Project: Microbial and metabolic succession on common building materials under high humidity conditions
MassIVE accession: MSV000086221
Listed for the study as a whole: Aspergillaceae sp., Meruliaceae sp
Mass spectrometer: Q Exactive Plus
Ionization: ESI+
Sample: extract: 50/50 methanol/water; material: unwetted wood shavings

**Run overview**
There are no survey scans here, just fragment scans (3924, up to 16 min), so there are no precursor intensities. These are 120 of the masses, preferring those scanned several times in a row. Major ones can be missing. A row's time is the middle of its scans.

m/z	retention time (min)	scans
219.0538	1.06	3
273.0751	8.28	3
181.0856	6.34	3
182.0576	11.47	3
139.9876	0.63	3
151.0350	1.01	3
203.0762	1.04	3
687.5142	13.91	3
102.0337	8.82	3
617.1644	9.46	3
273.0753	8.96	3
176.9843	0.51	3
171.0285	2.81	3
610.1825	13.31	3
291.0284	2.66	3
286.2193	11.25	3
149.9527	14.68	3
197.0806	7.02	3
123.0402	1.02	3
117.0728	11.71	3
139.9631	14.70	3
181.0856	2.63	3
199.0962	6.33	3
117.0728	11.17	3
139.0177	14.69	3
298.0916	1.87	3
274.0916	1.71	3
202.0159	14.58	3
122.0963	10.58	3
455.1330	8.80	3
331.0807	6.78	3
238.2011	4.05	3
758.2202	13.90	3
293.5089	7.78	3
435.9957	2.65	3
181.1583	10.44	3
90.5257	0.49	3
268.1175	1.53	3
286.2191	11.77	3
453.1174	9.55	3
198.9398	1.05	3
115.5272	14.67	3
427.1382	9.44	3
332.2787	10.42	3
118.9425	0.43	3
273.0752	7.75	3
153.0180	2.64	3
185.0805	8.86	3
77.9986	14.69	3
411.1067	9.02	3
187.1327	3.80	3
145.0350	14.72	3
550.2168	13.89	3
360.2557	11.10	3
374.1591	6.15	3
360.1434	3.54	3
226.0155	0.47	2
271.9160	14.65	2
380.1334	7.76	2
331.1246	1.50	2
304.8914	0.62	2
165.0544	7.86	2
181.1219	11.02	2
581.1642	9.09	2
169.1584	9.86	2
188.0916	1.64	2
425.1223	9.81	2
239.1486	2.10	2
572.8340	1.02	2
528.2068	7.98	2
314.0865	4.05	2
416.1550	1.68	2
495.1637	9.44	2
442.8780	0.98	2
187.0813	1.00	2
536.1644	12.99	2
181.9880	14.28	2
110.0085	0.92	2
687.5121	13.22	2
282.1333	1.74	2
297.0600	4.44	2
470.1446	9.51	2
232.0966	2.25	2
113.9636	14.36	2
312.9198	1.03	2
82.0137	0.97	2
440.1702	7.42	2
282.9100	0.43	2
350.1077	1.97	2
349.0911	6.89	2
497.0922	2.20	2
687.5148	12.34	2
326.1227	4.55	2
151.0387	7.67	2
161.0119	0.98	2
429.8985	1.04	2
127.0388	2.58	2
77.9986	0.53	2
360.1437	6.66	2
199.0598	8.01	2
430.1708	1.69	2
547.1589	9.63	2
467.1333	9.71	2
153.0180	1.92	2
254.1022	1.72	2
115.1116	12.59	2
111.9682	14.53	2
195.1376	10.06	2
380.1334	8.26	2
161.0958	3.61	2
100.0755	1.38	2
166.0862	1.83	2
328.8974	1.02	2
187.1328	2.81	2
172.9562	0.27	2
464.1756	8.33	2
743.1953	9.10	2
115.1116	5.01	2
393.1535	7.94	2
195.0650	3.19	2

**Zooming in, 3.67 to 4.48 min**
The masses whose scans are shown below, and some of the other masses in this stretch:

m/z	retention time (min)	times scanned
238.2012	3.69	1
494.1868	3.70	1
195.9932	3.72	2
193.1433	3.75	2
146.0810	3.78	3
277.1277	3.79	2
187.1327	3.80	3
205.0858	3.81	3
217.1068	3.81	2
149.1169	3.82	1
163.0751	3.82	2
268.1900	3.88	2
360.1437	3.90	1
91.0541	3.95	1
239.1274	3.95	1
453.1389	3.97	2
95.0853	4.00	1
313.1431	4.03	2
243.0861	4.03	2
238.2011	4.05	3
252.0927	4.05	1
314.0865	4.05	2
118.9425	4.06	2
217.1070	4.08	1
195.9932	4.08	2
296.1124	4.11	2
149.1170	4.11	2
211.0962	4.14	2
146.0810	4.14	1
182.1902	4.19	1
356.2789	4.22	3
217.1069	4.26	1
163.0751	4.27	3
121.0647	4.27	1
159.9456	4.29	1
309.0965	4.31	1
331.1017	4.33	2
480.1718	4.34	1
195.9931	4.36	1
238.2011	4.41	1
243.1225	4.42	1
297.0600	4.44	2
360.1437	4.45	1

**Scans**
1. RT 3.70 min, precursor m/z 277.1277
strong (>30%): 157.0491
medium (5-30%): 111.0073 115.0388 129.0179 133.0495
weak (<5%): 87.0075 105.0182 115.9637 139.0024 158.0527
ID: Triethyl citrate, C12H20O7, [M+H]+, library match (level 2). SMILES CCOC(=O)CC(O)(CC(=O)OCC)C(=O)OCC. Class: Carboxylic acids and derivatives.
Assigned peaks: 87.0075: C3H3O3+ | 105.0182: C3H5O4+ | 111.0073: C5H3O3+ | 115.0388: C5H7O3+ | 129.0179: C5H5O4+ | 133.0495: C5H9O4+ | 157.0491: C7H9O4+

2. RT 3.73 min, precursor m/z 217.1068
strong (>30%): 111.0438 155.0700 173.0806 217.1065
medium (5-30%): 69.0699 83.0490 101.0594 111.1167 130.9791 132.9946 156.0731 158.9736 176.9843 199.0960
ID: Ion formula C10H17O5+; adduct and structure open.
Assigned peaks: 69.0699: C5H9+ | 83.0490: C5H7O+ | 101.0594: C5H9O2+ | 111.0438: C6H7O2+ | 111.1167: C8H15+ | 155.0700: C8H11O3+ loss of C2H6O2 | 173.0806: C8H13O4+ loss of C2H4O | 199.0960: C10H15O4+ loss of H2O | 217.1065: precursor

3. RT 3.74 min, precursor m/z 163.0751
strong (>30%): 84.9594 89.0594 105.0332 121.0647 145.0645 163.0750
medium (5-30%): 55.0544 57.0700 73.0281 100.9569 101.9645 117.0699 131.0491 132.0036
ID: Ion formula C10H11O2+; adduct and structure open. Possibly formed in the source.
Assigned peaks: 55.0544: C4H7+ | 73.0281: C3H5O2+ loss of C7H6 | 105.0332: C7H5O+ loss of C3H6O | 117.0699: C9H9+ loss of CH2O2 | 121.0647: C8H9O+ loss of C2H2O | 131.0491: C9H7O+ loss of CH4O | 145.0645: C10H9O+ loss of H2O | 163.0750: precursor

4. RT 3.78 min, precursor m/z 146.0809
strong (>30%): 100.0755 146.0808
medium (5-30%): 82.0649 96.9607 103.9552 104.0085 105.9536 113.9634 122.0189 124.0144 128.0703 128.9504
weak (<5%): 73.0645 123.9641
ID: Ion C6H12NO3+, likely [M+H]+ of C6H11NO3; structure open. Likely class: Carboxylic acids and derivatives.
Assigned peaks: 82.0649: C5H8N+ loss of CH2O2 + H2O | 100.0755: C5H10NO+ loss of CH2O2 | 128.0703: C6H10NO2+ loss of H2O | 146.0808: precursor

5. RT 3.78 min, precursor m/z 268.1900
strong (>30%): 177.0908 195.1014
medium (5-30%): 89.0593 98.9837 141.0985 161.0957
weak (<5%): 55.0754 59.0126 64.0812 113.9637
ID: Ion formula C15H26NO3+; adduct and structure open.
Assigned peaks: 195.1014: C11H15O3+ loss of C4H11N

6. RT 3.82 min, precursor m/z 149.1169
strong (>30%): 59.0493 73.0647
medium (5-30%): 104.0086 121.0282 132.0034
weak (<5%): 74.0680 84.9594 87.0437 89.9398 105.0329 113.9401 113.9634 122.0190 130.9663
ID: Ion C7H17O3+, likely [M+H]+ of C7H16O3; structure open. Likely class: Organooxygen compounds.
Assigned peaks: 59.0493: C3H7O+ loss of C4H10O2 | 73.0647: C4H9O+ loss of C3H8O2

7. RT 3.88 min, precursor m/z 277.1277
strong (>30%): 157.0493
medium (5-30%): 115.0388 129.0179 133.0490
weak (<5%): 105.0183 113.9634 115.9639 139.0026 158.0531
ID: Neutral formula C12H20O7 ([M+H]+); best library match Triethyl citrate, SMILES CCOC(=O)CC(O)(CC(=O)OCC)C(=O)OCC. (Organic acids and derivatives / Carboxylic acids and derivatives).
Assigned peaks: 105.0183: C3H5O4+ | 115.0388: C5H7O3+ | 129.0179: C5H5O4+ | 133.0490: C5H9O4+ | 157.0493: C7H9O4+

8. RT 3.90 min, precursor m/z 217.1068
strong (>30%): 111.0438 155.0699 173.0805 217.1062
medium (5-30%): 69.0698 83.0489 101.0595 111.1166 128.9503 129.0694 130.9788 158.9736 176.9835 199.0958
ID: Ion formula C10H17O5+; adduct and structure open.
Assigned peaks: 69.0698: C5H9+ | 83.0489: C5H7O+ | 101.0595: C5H9O2+ | 111.0438: C6H7O2+ | 111.1166: C8H15+ | 155.0699: C8H11O3+ loss of C2H6O2 | 173.0805: C8H13O4+ loss of C2H4O | 199.0958: C10H15O4+ loss of H2O | 217.1062: precursor

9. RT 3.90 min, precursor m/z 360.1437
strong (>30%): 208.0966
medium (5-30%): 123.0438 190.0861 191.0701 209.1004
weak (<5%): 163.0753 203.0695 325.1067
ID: Ion formula C19H22NO6+; adduct and structure open. Likely class: Flavonoids.
Assigned peaks: 123.0438: C7H7O2+ | 163.0753: C10H11O2+ | 190.0861: C11H12NO2+ | 191.0701: C11H11O3+ | 208.0966: C11H14NO3+

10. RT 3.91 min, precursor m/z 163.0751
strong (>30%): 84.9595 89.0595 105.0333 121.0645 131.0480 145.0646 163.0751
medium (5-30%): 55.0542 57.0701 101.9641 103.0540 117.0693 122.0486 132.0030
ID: Ion formula C10H11O2+; adduct and structure open. Possibly formed in the source.
Assigned peaks: 55.0542: C4H7+ | 103.0540: C8H7+ loss of C2H4O2 | 105.0333: C7H5O+ loss of C3H6O | 117.0693: C9H9+ loss of CH2O2 | 121.0645: C8H9O+ loss of C2H2O | 131.0480: C9H7O+ loss of CH4O | 145.0646: C10H9O+ loss of H2O | 163.0751: precursor

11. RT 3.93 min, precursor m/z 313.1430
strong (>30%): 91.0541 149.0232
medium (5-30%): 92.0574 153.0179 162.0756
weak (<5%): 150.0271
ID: Benzyl butyl phthalate, CCCCOC(=O)c1ccccc1C(=O)OCc1ccccc1 or a close isomer (C19H20O4, [M+H]+). Likely class: Benzene and substituted derivatives.
Possible structures for C19H20O4 [M+H]+ (probability): Benzyl butyl phthalate, CCCCOC(=O)c1ccccc1C(=O)OCc1ccccc1 (0.42) | other (0.58)
Assigned peaks: 91.0541: C7H7+ | 149.0232: C8H5O3+ | 153.0179: C7H5O4+

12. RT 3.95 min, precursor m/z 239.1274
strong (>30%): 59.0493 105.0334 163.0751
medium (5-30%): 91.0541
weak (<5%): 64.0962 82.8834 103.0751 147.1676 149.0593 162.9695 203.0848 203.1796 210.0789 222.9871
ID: Ion C13H19O4+, likely [M+H]+ of C13H18O4; structure open.
Possible structures for C13H18O4 [M+H]+ (probability): 2-[2-(2-methoxyethoxy)ethoxy]-1-phenylethanone, COCCOCCOCC(=O)c1ccccc1 (0.14) | 1-(2-hydroxypropoxy)propan-2-yl benzoate, CC(O)COCC(C)OC(=O)c1ccccc1 (0.09) | other (0.77)
Assigned peaks: 59.0493: C3H7O+ | 91.0541: C7H7+ | 103.0751: C5H11O2+ | 105.0334: C7H5O+ | 149.0593: C9H9O2+ loss of C4H10O2 | 163.0751: C10H11O2+ loss of C3H8O2

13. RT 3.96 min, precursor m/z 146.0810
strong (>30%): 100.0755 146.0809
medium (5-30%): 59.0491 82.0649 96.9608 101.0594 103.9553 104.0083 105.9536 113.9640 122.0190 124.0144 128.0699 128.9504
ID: Ion C6H12NO3+, likely [M+H]+ of C6H11NO3; structure open. Likely class: Carboxylic acids and derivatives.
Assigned peaks: 59.0491: C3H7O+ loss of C3H5NO2 | 82.0649: C5H8N+ loss of CH2O2 + H2O | 100.0755: C5H10NO+ loss of CH2O2 | 101.0594: C5H9O2+ loss of CH3NO | 128.0699: C6H10NO2+ loss of H2O | 146.0809: precursor

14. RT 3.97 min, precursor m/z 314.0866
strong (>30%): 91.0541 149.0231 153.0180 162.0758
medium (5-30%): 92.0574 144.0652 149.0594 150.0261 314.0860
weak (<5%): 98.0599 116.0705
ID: Best ion formula, uncertain: C13H16NO8+.
Assigned peaks: 91.0541: C7H7+ | 98.0599: C5H8NO+ | 144.0652: C6H10NO3+ | 149.0231: C8H5O3+ | 149.0594: C9H9O2+ | 153.0180: C7H5O4+ | 162.0758: C6H12NO4+ | 314.0860: precursor

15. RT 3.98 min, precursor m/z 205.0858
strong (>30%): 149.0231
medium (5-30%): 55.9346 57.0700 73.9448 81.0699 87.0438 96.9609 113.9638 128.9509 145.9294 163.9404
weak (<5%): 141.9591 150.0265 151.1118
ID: Ion formula C12H13O3+; adduct and structure open.
Possible structures for C12H14O4 [M+H-H2O]+ (probability): Monobutyl phthalate, CCCCOC(=O)c1ccccc1C(=O)O (0.25) | other (0.75)
Assigned peaks: 57.0700: C4H9+ | 81.0699: C6H9+ | 87.0438: C4H7O2+ | 149.0231: C8H5O3+ loss of C4H8

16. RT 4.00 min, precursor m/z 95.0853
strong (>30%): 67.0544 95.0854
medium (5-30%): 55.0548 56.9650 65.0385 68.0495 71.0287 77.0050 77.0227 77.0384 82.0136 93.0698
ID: Ion formula C7H11+; adduct and structure open. Possibly formed in the source.
Assigned peaks: 55.0548: C4H7+ loss of C3H4 | 65.0385: C5H5+ loss of C2H6 | 67.0544: C5H7+ loss of C2H4 | 95.0854: precursor

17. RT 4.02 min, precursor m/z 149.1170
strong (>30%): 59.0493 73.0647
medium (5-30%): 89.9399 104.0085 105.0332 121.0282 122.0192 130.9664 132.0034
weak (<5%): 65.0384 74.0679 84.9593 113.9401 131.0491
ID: Ion C7H17O3+, likely [M+H]+ of C7H16O3; structure open. Likely class: Organooxygen compounds.
Assigned peaks: 59.0493: C3H7O+ loss of C4H10O2 | 73.0647: C4H9O+ loss of C3H8O2

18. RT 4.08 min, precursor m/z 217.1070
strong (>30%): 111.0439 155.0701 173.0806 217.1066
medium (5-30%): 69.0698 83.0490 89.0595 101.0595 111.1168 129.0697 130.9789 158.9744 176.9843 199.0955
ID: Ion formula C10H17O5+; adduct and structure open.
Assigned peaks: 69.0698: C5H9+ | 83.0490: C5H7O+ | 89.0595: C4H9O2+ | 101.0595: C5H9O2+ | 111.0439: C6H7O2+ | 111.1168: C8H15+ | 155.0701: C8H11O3+ loss of C2H6O2 | 173.0806: C8H13O4+ loss of C2H4O | 199.0955: C10H15O4+ loss of H2O | 217.1066: precursor

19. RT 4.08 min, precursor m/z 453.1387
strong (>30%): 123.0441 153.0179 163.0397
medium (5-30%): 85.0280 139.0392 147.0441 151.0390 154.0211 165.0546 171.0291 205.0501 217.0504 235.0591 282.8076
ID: Ion C21H25O11+, likely [M+H]+ of C21H24O11; structure open. Likely class: Flavonoids.
Assigned peaks: 85.0280: C4H5O2+ | 123.0441: C7H7O2+ | 139.0392: C7H7O3+ | 147.0441: C9H7O2+ | 151.0390: C8H7O3+ | 153.0179: C7H5O4+ | 163.0397: C9H7O3+ | 165.0546: C9H9O3+ | 171.0291: C7H7O5+ | 205.0501: C11H9O4+ | 235.0591: C12H11O5+

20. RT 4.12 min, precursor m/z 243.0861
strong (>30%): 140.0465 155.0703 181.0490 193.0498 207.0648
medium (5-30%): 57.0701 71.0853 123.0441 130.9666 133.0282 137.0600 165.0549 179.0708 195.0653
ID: Ion C11H15O6+, likely [M+H]+ of C11H14O6; structure open. Likely class: Organooxygen compounds.
Possible structures for C11H14O6 [M+H]+ (probability): 2,3-dihydroxy-1-(4-hydroxy-3,5-dimethoxyphenyl)propan-1-one, COc1cc(C(=O)C(O)CO)cc(OC)c1O (0.48) | methyl 2-hydroxy-2-(4-hydroxy-3,5-dimethoxyphenyl)acetate, COC(=O)C(O)c1cc(OC)c(O)c(OC)c1 (0.04) | other (0.48)
Assigned peaks: 57.0701: C4H9+ | 71.0853: C5H11+ | 123.0441: C7H7O2+ | 133.0282: C8H5O2+ | 137.0600: C8H9O2+ | 140.0465: C7H8O3+• | 155.0703: C8H11O3+ loss of C3H4O3 | 165.0549: C9H9O3+ loss of C2H6O3 | 179.0708: C10H11O3+ loss of CH2O2 + H2O | 181.0490: C9H9O4+ loss of C2H6O2 | 193.0498: C10H9O4+ | 195.0653: C10H11O4+ loss of CH4O2 | 207.0648: C11H11O4+ loss of 2 H2O

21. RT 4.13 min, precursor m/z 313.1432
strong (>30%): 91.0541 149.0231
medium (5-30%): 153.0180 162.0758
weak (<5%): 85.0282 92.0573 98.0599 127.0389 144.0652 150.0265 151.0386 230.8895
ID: Ion formula C19H21O4+; adduct and structure open. Likely class: Benzene and substituted derivatives.
Assigned peaks: 85.0282: C4H5O2+ | 91.0541: C7H7+ | 149.0231: C8H5O3+ | 151.0386: C8H7O3+ | 153.0180: C7H5O4+

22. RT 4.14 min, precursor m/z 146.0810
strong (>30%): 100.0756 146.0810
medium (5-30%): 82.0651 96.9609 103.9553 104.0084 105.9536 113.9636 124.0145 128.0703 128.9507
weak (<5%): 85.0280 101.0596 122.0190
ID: Ion C6H12NO3+, likely [M+H]+ of C6H11NO3; structure open. Likely class: Carboxylic acids and derivatives.
Assigned peaks: 82.0651: C5H8N+ loss of CH2O2 + H2O | 85.0280: C4H5O2+ loss of C2H7NO | 100.0756: C5H10NO+ loss of CH2O2 | 101.0596: C5H9O2+ loss of CH3NO | 128.0703: C6H10NO2+ loss of H2O | 146.0810: precursor

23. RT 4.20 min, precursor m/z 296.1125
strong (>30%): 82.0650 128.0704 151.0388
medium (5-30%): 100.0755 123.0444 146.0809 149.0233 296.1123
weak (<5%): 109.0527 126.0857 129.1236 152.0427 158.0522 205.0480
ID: Ion formula C14H18NO6+; adduct and structure open.
Assigned peaks: 82.0650: C5H8N+ | 100.0755: C5H10NO+ | 123.0444: C7H7O2+ | 128.0704: C6H10NO2+ | 146.0809: C6H12NO3+ | 149.0233: C8H5O3+ | 151.0388: C8H7O3+ | 296.1123: precursor

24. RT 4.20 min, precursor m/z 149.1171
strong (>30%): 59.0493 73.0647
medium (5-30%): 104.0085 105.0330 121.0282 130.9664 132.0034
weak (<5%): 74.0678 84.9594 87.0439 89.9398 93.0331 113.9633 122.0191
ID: Ion C7H17O3+, likely [M+H]+ of C7H16O3; structure open. Likely class: Organooxygen compounds.
Assigned peaks: 59.0493: C3H7O+ loss of C4H10O2 | 73.0647: C4H9O+ loss of C3H8O2 | 87.0439: C4H7O2+

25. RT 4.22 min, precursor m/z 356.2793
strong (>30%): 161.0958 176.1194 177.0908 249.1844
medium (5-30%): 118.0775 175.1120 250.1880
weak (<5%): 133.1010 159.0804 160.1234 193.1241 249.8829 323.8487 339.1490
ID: Tentatively 1,4-bis(2-tert-butylperoxypropan-2-yl)benzene, CC(C)(C)OOC(C)(C)c1ccc(C(C)(C)OOC(C)(C)C)cc1 (C20H34O4, [M+NH4]+).
Possible structures for C20H34O4 [M+NH4]+ (probability): 1,4-bis(2-tert-butylperoxypropan-2-yl)benzene, CC(C)(C)OOC(C)(C)c1ccc(C(C)(C)OOC(C)(C)C)cc1 (0.57) | other (0.43)
Assigned peaks: 118.0775: C9H10+• | 161.0958: C11H13O+ | 175.1120: C12H15O+ | 176.1194: C12H16O+• | 177.0908: C11H13O2+

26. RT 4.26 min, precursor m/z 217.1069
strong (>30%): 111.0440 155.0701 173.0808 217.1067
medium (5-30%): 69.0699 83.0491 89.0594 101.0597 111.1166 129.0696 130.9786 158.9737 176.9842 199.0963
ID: Ion formula C10H17O5+; adduct and structure open.
Assigned peaks: 69.0699: C5H9+ | 83.0491: C5H7O+ | 89.0594: C4H9O2+ | 101.0597: C5H9O2+ | 111.0440: C6H7O2+ | 111.1166: C8H15+ | 155.0701: C8H11O3+ loss of C2H6O2 | 173.0808: C8H13O4+ loss of C2H4O | 199.0963: C10H15O4+ loss of H2O | 217.1067: precursor

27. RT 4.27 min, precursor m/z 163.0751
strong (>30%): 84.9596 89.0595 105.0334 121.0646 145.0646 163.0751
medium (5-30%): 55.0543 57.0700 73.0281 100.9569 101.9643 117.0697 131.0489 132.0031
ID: Ion formula C10H11O2+; adduct and structure open.
Assigned peaks: 55.0543: C4H7+ | 73.0281: C3H5O2+ loss of C7H6 | 105.0334: C7H5O+ loss of C3H6O | 117.0697: C9H9+ loss of CH2O2 | 121.0646: C8H9O+ loss of C2H2O | 131.0489: C9H7O+ loss of CH4O | 145.0646: C10H9O+ loss of H2O | 163.0751: precursor

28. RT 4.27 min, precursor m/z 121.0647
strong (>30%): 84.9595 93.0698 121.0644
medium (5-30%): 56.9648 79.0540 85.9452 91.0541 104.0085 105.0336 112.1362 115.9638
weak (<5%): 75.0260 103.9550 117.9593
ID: Best ion formula, uncertain: C8H9O+. Possibly formed in the source. Some main peaks are unassigned, so the spectrum may be mixed.

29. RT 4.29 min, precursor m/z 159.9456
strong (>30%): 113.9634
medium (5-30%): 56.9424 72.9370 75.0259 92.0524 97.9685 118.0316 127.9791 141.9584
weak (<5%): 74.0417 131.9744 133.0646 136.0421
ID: Reads as inorganic or metal-containing ion.

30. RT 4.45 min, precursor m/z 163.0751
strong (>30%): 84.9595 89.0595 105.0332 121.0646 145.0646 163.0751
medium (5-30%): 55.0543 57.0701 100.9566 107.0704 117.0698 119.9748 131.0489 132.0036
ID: Ion formula C10H11O2+; adduct and structure open.
Assigned peaks: 55.0543: C4H7+ | 105.0332: C7H5O+ loss of C3H6O | 117.0698: C9H9+ loss of CH2O2 | 121.0646: C8H9O+ loss of C2H2O | 131.0489: C9H7O+ loss of CH4O | 145.0646: C10H9O+ loss of H2O | 163.0751: precursor

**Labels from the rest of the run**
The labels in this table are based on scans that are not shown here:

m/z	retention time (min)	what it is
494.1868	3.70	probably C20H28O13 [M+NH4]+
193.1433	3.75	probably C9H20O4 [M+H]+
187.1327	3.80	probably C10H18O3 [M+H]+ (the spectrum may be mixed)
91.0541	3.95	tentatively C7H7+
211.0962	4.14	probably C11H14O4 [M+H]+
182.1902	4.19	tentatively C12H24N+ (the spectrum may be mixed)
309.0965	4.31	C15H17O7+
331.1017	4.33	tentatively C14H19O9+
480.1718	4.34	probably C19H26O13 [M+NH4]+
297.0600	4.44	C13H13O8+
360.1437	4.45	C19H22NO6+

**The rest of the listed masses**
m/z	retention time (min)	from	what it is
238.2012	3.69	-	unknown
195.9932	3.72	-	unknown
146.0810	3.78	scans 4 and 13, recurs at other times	probably C6H11NO3 [M+H]+ (perhaps background, or a peak's tail)
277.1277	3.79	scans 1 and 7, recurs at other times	putatively Triethyl citrate, C12H20O7 [M+H]+, usually a lab contaminant (perhaps background, or a peak's tail)
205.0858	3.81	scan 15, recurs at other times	C12H13O3+ (perhaps background, or a peak's tail)
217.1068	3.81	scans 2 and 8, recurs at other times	C10H17O5+ (perhaps background, or a peak's tail)
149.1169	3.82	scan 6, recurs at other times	probably C7H16O3 [M+H]+ (perhaps background, or a peak's tail)
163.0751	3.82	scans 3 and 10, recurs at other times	C10H11O2+ (perhaps background, or a peak's tail)
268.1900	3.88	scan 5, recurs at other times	C15H26NO3+ (perhaps background, or a peak's tail)
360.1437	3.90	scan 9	C19H22NO6+
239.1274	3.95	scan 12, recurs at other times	probably C13H18O4 [M+H]+ (perhaps background, or a peak's tail)
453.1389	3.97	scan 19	probably C21H24O11 [M+H]+
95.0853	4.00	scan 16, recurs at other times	C7H11+ (perhaps background, or a peak's tail)
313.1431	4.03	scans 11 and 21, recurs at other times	Benzyl butyl phthalate or an isomer, C19H20O4 [M+H]+, usually a lab contaminant (perhaps background, or a peak's tail)
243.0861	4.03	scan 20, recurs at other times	probably C11H14O6 [M+H]+ (perhaps background, or a peak's tail)
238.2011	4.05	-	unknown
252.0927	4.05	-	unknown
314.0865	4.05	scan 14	tentatively C13H16NO8+
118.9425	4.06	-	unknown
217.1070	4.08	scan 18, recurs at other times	C10H17O5+ (perhaps background, or a peak's tail)
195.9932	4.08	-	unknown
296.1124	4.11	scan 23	C14H18NO6+
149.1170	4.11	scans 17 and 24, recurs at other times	probably C7H16O3 [M+H]+ (perhaps background, or a peak's tail)
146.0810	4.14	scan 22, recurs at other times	probably C6H11NO3 [M+H]+ (perhaps background, or a peak's tail)
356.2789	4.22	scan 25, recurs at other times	tentatively 1,4-bis(2-tert-butylperoxypropan-2-yl)benzene, C20H34O4 [M+NH4]+, usually a lab contaminant (perhaps background, or a peak's tail)
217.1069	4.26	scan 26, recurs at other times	C10H17O5+ (perhaps background, or a peak's tail)
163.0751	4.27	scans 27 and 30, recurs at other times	C10H11O2+ (perhaps background, or a peak's tail)
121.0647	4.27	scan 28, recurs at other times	tentatively C8H9O+ (the spectrum may be mixed) (perhaps background, or a peak's tail)
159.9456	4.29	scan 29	probably an inorganic or metal-containing ion
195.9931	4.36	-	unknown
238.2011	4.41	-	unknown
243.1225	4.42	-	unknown